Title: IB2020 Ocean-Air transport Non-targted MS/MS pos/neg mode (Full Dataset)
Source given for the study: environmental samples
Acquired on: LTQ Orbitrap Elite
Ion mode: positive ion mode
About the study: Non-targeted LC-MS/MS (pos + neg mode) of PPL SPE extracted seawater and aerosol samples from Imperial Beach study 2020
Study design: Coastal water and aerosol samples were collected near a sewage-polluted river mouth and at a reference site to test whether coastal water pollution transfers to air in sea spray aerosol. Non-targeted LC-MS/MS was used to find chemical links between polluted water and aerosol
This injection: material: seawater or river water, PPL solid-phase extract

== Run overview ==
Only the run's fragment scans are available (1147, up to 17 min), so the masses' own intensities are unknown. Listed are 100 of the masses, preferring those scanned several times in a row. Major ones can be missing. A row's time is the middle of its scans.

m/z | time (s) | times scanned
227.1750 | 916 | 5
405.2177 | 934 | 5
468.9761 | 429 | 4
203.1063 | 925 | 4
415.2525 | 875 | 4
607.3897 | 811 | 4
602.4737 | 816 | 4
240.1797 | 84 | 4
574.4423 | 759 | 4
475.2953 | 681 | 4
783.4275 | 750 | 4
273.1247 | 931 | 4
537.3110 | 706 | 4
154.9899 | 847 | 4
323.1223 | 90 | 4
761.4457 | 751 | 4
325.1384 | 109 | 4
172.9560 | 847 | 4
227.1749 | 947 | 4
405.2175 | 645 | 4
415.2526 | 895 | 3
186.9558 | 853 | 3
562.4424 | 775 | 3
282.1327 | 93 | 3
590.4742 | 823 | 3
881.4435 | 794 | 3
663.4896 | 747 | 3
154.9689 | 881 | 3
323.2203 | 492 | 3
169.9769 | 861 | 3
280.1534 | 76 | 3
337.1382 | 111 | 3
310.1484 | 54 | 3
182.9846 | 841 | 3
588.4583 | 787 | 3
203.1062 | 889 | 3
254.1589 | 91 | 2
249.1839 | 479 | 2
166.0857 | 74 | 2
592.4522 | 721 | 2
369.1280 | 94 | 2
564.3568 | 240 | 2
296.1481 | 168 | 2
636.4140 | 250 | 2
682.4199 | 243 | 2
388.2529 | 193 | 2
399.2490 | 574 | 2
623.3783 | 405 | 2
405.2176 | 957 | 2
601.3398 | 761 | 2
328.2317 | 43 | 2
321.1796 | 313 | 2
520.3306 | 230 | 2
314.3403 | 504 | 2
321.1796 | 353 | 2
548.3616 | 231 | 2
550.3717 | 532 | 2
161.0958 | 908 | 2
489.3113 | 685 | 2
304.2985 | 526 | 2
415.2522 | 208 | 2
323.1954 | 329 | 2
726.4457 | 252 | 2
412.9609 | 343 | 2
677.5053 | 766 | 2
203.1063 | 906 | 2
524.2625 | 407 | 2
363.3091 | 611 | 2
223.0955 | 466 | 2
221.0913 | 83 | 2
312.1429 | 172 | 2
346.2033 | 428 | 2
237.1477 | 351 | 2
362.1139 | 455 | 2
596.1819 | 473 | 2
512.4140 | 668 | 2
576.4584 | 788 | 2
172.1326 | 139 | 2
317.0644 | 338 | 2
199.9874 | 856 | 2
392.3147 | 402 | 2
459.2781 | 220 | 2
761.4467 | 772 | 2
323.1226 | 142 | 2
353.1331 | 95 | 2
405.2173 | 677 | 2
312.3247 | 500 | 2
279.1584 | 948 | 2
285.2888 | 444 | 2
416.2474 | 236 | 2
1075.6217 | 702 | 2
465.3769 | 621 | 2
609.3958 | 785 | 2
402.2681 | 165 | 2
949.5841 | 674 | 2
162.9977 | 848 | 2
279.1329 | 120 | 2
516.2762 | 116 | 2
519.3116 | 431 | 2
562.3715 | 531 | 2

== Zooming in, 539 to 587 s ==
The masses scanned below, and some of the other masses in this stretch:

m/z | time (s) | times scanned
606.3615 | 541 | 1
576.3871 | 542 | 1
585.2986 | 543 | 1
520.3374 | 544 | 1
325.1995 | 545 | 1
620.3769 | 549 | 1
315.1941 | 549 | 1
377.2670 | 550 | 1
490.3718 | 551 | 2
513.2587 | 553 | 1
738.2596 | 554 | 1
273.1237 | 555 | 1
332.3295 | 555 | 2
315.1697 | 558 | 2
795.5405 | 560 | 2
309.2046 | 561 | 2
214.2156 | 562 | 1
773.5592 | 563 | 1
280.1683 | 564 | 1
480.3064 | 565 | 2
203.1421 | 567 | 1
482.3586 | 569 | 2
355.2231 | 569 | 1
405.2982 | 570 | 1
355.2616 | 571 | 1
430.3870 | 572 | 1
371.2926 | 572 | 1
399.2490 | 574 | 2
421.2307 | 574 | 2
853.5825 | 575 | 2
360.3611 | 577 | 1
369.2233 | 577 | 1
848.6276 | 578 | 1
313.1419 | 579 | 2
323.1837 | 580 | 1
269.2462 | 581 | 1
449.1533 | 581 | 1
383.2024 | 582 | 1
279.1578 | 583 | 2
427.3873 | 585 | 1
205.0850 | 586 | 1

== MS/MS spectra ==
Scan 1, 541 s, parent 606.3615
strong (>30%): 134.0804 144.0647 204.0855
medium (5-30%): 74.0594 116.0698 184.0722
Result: Fragments with one fitting formula: 144.0647 C6H10NO3+, 134.0804 C5H12NO3+, 116.0698 C5H10NO2+, 74.0594 C3H8NO+. Ranked ion formulas (unconfirmed): C33H52NO9+ 0.81.

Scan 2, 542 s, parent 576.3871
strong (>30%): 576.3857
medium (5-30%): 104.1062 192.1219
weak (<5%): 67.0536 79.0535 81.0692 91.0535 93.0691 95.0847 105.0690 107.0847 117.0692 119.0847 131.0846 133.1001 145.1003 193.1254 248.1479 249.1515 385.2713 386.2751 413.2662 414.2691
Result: Tentative composition C33H54NO7+.
Peaks:
67.0536 C5H7+
79.0535 C6H7+
81.0692 C6H9+
91.0535 C7H7+
93.0691 C7H9+
95.0847 C7H11+
104.1062 C5H14NO+
105.0690 C8H9+
107.0847 C8H11+
117.0692 C9H9+
119.0847 C9H11+
131.0846 C10H11+
133.1001 C10H13+
145.1003 C11H13+
192.1219 C8H18NO4+
248.1479 C11H22NO5+
385.2713 C25H37O3+
413.2662 C26H37O4+
576.3857 precursor

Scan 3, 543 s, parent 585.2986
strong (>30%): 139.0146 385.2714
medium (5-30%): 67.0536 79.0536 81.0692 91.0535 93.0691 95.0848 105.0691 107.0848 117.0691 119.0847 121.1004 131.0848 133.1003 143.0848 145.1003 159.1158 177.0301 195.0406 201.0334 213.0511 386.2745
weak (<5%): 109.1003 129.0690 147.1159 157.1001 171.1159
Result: Fragments with one fitting formula: 159.1158 C12H15+, 145.1003 C11H13+, 143.0848 C11H11+, 133.1003 C10H13+, 131.0848 C10H11+, 121.1004 C9H13+, 119.0847 C9H11+, 117.0691 C9H9+, 107.0848 C8H11+, 105.0691 C8H9+, 95.0848 C7H11+, 93.0691 C7H9+, 91.0535 C7H7+, 81.0692 C6H9+, 79.0536 C6H7+, 67.0536 C5H7+.

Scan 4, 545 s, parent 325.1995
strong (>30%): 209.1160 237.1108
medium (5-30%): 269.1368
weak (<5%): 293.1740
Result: Ion C18H29O5+, likely [M+H]+ of C18H28O5; structure open.
Peaks:
209.1160 C12H17O3+
237.1108 C13H17O4+ (loss of C5H12O)
269.1368 C14H21O5+ (loss of C4H8)

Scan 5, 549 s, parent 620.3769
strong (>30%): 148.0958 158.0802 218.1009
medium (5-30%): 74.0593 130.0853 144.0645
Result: Ranked ion formulas (unconfirmed): C34H54NO9+ 0.79. Assuming C34H54NO9+: peaks explained: 218.1009 C9H16NO5+, 158.0802 C7H12NO3+.

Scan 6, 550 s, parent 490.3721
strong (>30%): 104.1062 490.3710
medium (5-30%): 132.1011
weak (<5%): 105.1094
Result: [M+H]+ of C26H51NO7; probably LDGCC 16:0, CCCCCCCCCCCCCCCC(=O)OCC(O)COC(OCC[N+](C)(C)C)C(=O)[O-] or a near isomer.
Peaks:
104.1062 C5H14NO+
132.1011 C6H14NO2+
490.3710 precursor

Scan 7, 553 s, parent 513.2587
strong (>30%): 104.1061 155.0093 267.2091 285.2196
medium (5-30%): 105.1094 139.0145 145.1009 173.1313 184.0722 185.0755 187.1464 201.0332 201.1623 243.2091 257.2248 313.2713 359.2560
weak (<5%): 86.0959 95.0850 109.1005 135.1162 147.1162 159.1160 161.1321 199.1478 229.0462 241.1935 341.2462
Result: Fragments with one fitting formula: 173.1313 C13H17+, 104.1061 C5H14NO+. Possible markers: 104.1061 (choline).

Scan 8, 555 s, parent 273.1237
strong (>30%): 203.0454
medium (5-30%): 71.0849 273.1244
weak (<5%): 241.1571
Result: Tentative composition C13H22O4P+. Likely class: Organic phosphoric acids and derivatives.
Peaks:
71.0849 C5H11+
203.0454 C8H12O4P+ (loss of C5H10)
273.1244 precursor

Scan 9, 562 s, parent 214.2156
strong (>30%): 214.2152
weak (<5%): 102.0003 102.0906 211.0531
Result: The ion is C13H28NO+. This scan alone may not settle the call.

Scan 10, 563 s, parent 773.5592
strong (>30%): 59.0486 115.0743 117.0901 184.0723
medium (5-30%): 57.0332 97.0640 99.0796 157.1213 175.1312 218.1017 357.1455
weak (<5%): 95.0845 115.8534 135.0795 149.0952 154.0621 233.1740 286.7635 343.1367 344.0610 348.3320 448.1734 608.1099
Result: Fragments with one fitting formula: 157.1213 C9H17O2+, 117.0901 C6H13O2+, 115.0743 C6H11O2+, 99.0796 C6H11O+, 97.0640 C6H9O+, 59.0486 C3H7O+, 57.0332 C3H5O+.

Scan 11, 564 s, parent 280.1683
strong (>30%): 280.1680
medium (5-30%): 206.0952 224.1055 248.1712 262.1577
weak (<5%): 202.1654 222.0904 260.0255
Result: Tentative composition C19H22NO+.
Peaks:
206.0952 C15H12N+ (loss of C4H10O)
222.0904 C15H12NO+ (loss of C4H10)
224.1055 C15H14NO+ (loss of C4H8)
262.1577 C19H20N+ (loss of H2O)
280.1680 precursor

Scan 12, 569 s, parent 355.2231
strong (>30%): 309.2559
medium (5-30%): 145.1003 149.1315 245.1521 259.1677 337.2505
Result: Tentative composition C23H31O3+.

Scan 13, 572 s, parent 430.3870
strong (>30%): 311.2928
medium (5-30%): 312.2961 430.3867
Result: Tentative composition C25H52NO4+.
Structure candidates, most likely first:
0.23 bis(2-hydroxyethyl)-methyl-(2-octadecanoyloxyethyl)azanium, CCCCCCCCCCCCCCCCCC(=O)OCC[N+](C)(CCO)CCO as [M]+
0.07 2-(2-prop-2-enoxyethoxy)ethyl octadecanoate, C=CCOCCOCCOC(=O)CCCCCCCCCCCCCCCCC as [M+NH4]+
0.70 something else
Peaks:
311.2928 C20H39O2+
430.3867 precursor

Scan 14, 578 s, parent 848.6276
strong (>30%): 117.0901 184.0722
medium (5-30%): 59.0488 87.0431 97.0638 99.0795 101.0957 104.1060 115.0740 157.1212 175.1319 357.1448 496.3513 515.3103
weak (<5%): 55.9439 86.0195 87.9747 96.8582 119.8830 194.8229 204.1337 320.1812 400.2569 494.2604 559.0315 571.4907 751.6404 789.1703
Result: Fragments with one fitting formula: 157.1212 C9H17O2+, 117.0901 C6H13O2+, 104.1060 C5H14NO+, 101.0957 C6H13O+, 99.0795 C6H11O+, 97.0638 C6H9O+, 87.0431 C4H7O2+, 59.0488 C3H7O+.

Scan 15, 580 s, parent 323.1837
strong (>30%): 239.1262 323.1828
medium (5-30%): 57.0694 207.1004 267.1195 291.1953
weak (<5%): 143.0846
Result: Tentative composition C18H27O5+.
Structure candidates for C18H26O5 [M+H]+, most likely first:
0.06 C=C1CC2(COC(=O)C(C)(C)C)CC1C(=O)CC2CC(=O)OC
0.04 COC(=O)CCCC=CCC1=CC(OC2CCCCO2)CC1=O
0.90 something else
Peaks:
57.0694 C4H9+
143.0846 C11H11+
207.1004 C12H15O3+
239.1262 C13H19O4+ (loss of C5H8O)
323.1828 precursor

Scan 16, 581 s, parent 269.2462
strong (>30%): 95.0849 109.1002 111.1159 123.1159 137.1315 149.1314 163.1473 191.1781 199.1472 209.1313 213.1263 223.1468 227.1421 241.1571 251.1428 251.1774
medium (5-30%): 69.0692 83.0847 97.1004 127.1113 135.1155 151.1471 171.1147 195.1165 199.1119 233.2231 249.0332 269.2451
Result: The ion is C17H33O2+. This scan alone may not settle the call.

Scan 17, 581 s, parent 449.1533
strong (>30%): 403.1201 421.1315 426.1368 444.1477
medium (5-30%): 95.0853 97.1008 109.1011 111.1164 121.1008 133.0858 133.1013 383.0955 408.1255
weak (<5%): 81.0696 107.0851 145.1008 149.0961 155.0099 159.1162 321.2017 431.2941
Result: Fragments with one fitting formula: 111.1164 C8H15+, 97.1008 C7H13+, 95.0853 C7H11+.

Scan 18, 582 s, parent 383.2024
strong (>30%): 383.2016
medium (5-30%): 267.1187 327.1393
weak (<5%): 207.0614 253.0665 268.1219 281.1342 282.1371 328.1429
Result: [M+Na]+ of C18H32O7, probably Tributyl citrate, CCCCOC(=O)CC(O)(CC(=O)OCCCC)C(=O)OCCCC.
Structure candidates for C18H32O7 [M+Na]+, most likely first:
0.86 Tributyl citrate, CCCCOC(=O)CC(O)(CC(=O)OCCCC)C(=O)OCCCC
0.06 tris(2-methylpropyl) 2-hydroxypropane-1,2,3-tricarboxylate, CC(C)COC(=O)CC(O)(CC(=O)OCC(C)C)C(=O)OCC(C)C
0.08 something else
Peaks:
207.0614 C9H12NaO4+
253.0665 C10H14NaO6+
267.1187 C12H20NaO5+
281.1342 C13H22NaO5+
327.1393 C14H24NaO7+ (loss of C4H8)
383.2016 precursor

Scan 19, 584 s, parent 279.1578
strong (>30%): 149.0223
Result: Tentatively Dibutyl phthalate, CCCCOC(=O)c1ccccc1C(=O)OCCCC or a related isomer (C16H22O4, [M+H]+). Likely class: Benzene and substituted derivatives.
Peaks:
149.0223 C8H5O3+

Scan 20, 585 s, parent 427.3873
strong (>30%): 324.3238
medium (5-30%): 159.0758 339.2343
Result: Ion C25H51N2O3+, likely [M+H]+ of C25H50N2O3; structure open.
Structure candidates for C25H50N2O3 [M+H]+, most likely first:
0.37 carboxymethyl-dimethyl-[3-(octadecanoylamino)propyl]azanium, CCCCCCCCCCCCCCCCCC(=O)NCCC[N+](C)(C)CC(=O)[O-]
0.04 CC(C)CCCCCCCCCCCCCCC(=O)NCCC[N+](C)(C)CC(=O)[O-]
0.59 something else
Peaks:
159.0758 C6H11N2O3+
324.3238 C21H42NO+

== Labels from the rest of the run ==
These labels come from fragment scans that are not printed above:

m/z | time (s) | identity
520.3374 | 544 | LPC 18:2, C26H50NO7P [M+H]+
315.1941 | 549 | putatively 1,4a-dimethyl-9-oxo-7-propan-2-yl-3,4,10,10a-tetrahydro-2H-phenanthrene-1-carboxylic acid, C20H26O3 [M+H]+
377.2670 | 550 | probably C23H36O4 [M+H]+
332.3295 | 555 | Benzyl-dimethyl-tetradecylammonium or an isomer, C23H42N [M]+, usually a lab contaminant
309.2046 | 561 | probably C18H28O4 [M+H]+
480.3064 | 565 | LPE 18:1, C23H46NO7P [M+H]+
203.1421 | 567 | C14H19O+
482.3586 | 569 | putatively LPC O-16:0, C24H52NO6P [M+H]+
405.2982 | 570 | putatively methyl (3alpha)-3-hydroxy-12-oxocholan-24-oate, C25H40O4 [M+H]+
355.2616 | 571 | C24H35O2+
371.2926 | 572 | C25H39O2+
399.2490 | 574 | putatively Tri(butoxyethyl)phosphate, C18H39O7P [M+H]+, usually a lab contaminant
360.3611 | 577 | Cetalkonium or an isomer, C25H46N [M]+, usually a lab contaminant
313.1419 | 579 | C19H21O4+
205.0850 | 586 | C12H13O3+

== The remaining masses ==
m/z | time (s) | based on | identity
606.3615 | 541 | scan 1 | unknown
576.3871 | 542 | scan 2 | tentatively C33H54NO7+
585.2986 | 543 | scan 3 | unknown
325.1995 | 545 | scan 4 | probably C18H28O5 [M+H]+
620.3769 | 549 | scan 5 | unknown
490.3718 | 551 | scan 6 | likely LDGCC 16:0 or an isomer, C26H51NO7 [M+H]+
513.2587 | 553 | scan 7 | unknown
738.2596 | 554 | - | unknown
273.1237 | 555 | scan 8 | tentatively C13H22O4P+
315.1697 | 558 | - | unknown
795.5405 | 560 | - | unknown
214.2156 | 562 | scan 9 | probably C13H28NO+
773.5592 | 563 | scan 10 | unknown
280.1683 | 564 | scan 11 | tentatively C19H22NO+
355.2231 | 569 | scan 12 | tentatively C23H31O3+
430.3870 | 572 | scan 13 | tentatively C25H52NO4+
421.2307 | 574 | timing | probably [M+Na]+ of the molecule that gives 399.2490 (putatively Tri(butoxyethyl)phosphate), usually a lab contaminant
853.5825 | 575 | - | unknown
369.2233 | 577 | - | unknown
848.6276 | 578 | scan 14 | unknown
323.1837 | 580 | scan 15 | tentatively C18H27O5+
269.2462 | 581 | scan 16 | probably C17H33O2+
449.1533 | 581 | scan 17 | unknown
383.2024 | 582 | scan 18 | likely Tributyl citrate, C18H32O7 [M+Na]+, usually a lab contaminant
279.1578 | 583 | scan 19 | tentatively Dibutyl phthalate or an isomer, C16H22O4 [M+H]+, usually a lab contaminant
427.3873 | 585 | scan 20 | probably C25H50N2O3 [M+H]+

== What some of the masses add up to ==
- At 574 s, 2 masses probably come from one molecule, putatively Tri(butoxyethyl)phosphate (C18H39O7P), usually a lab contaminant: 399.2490 [M+H]+ and 421.2307 [M+Na]+.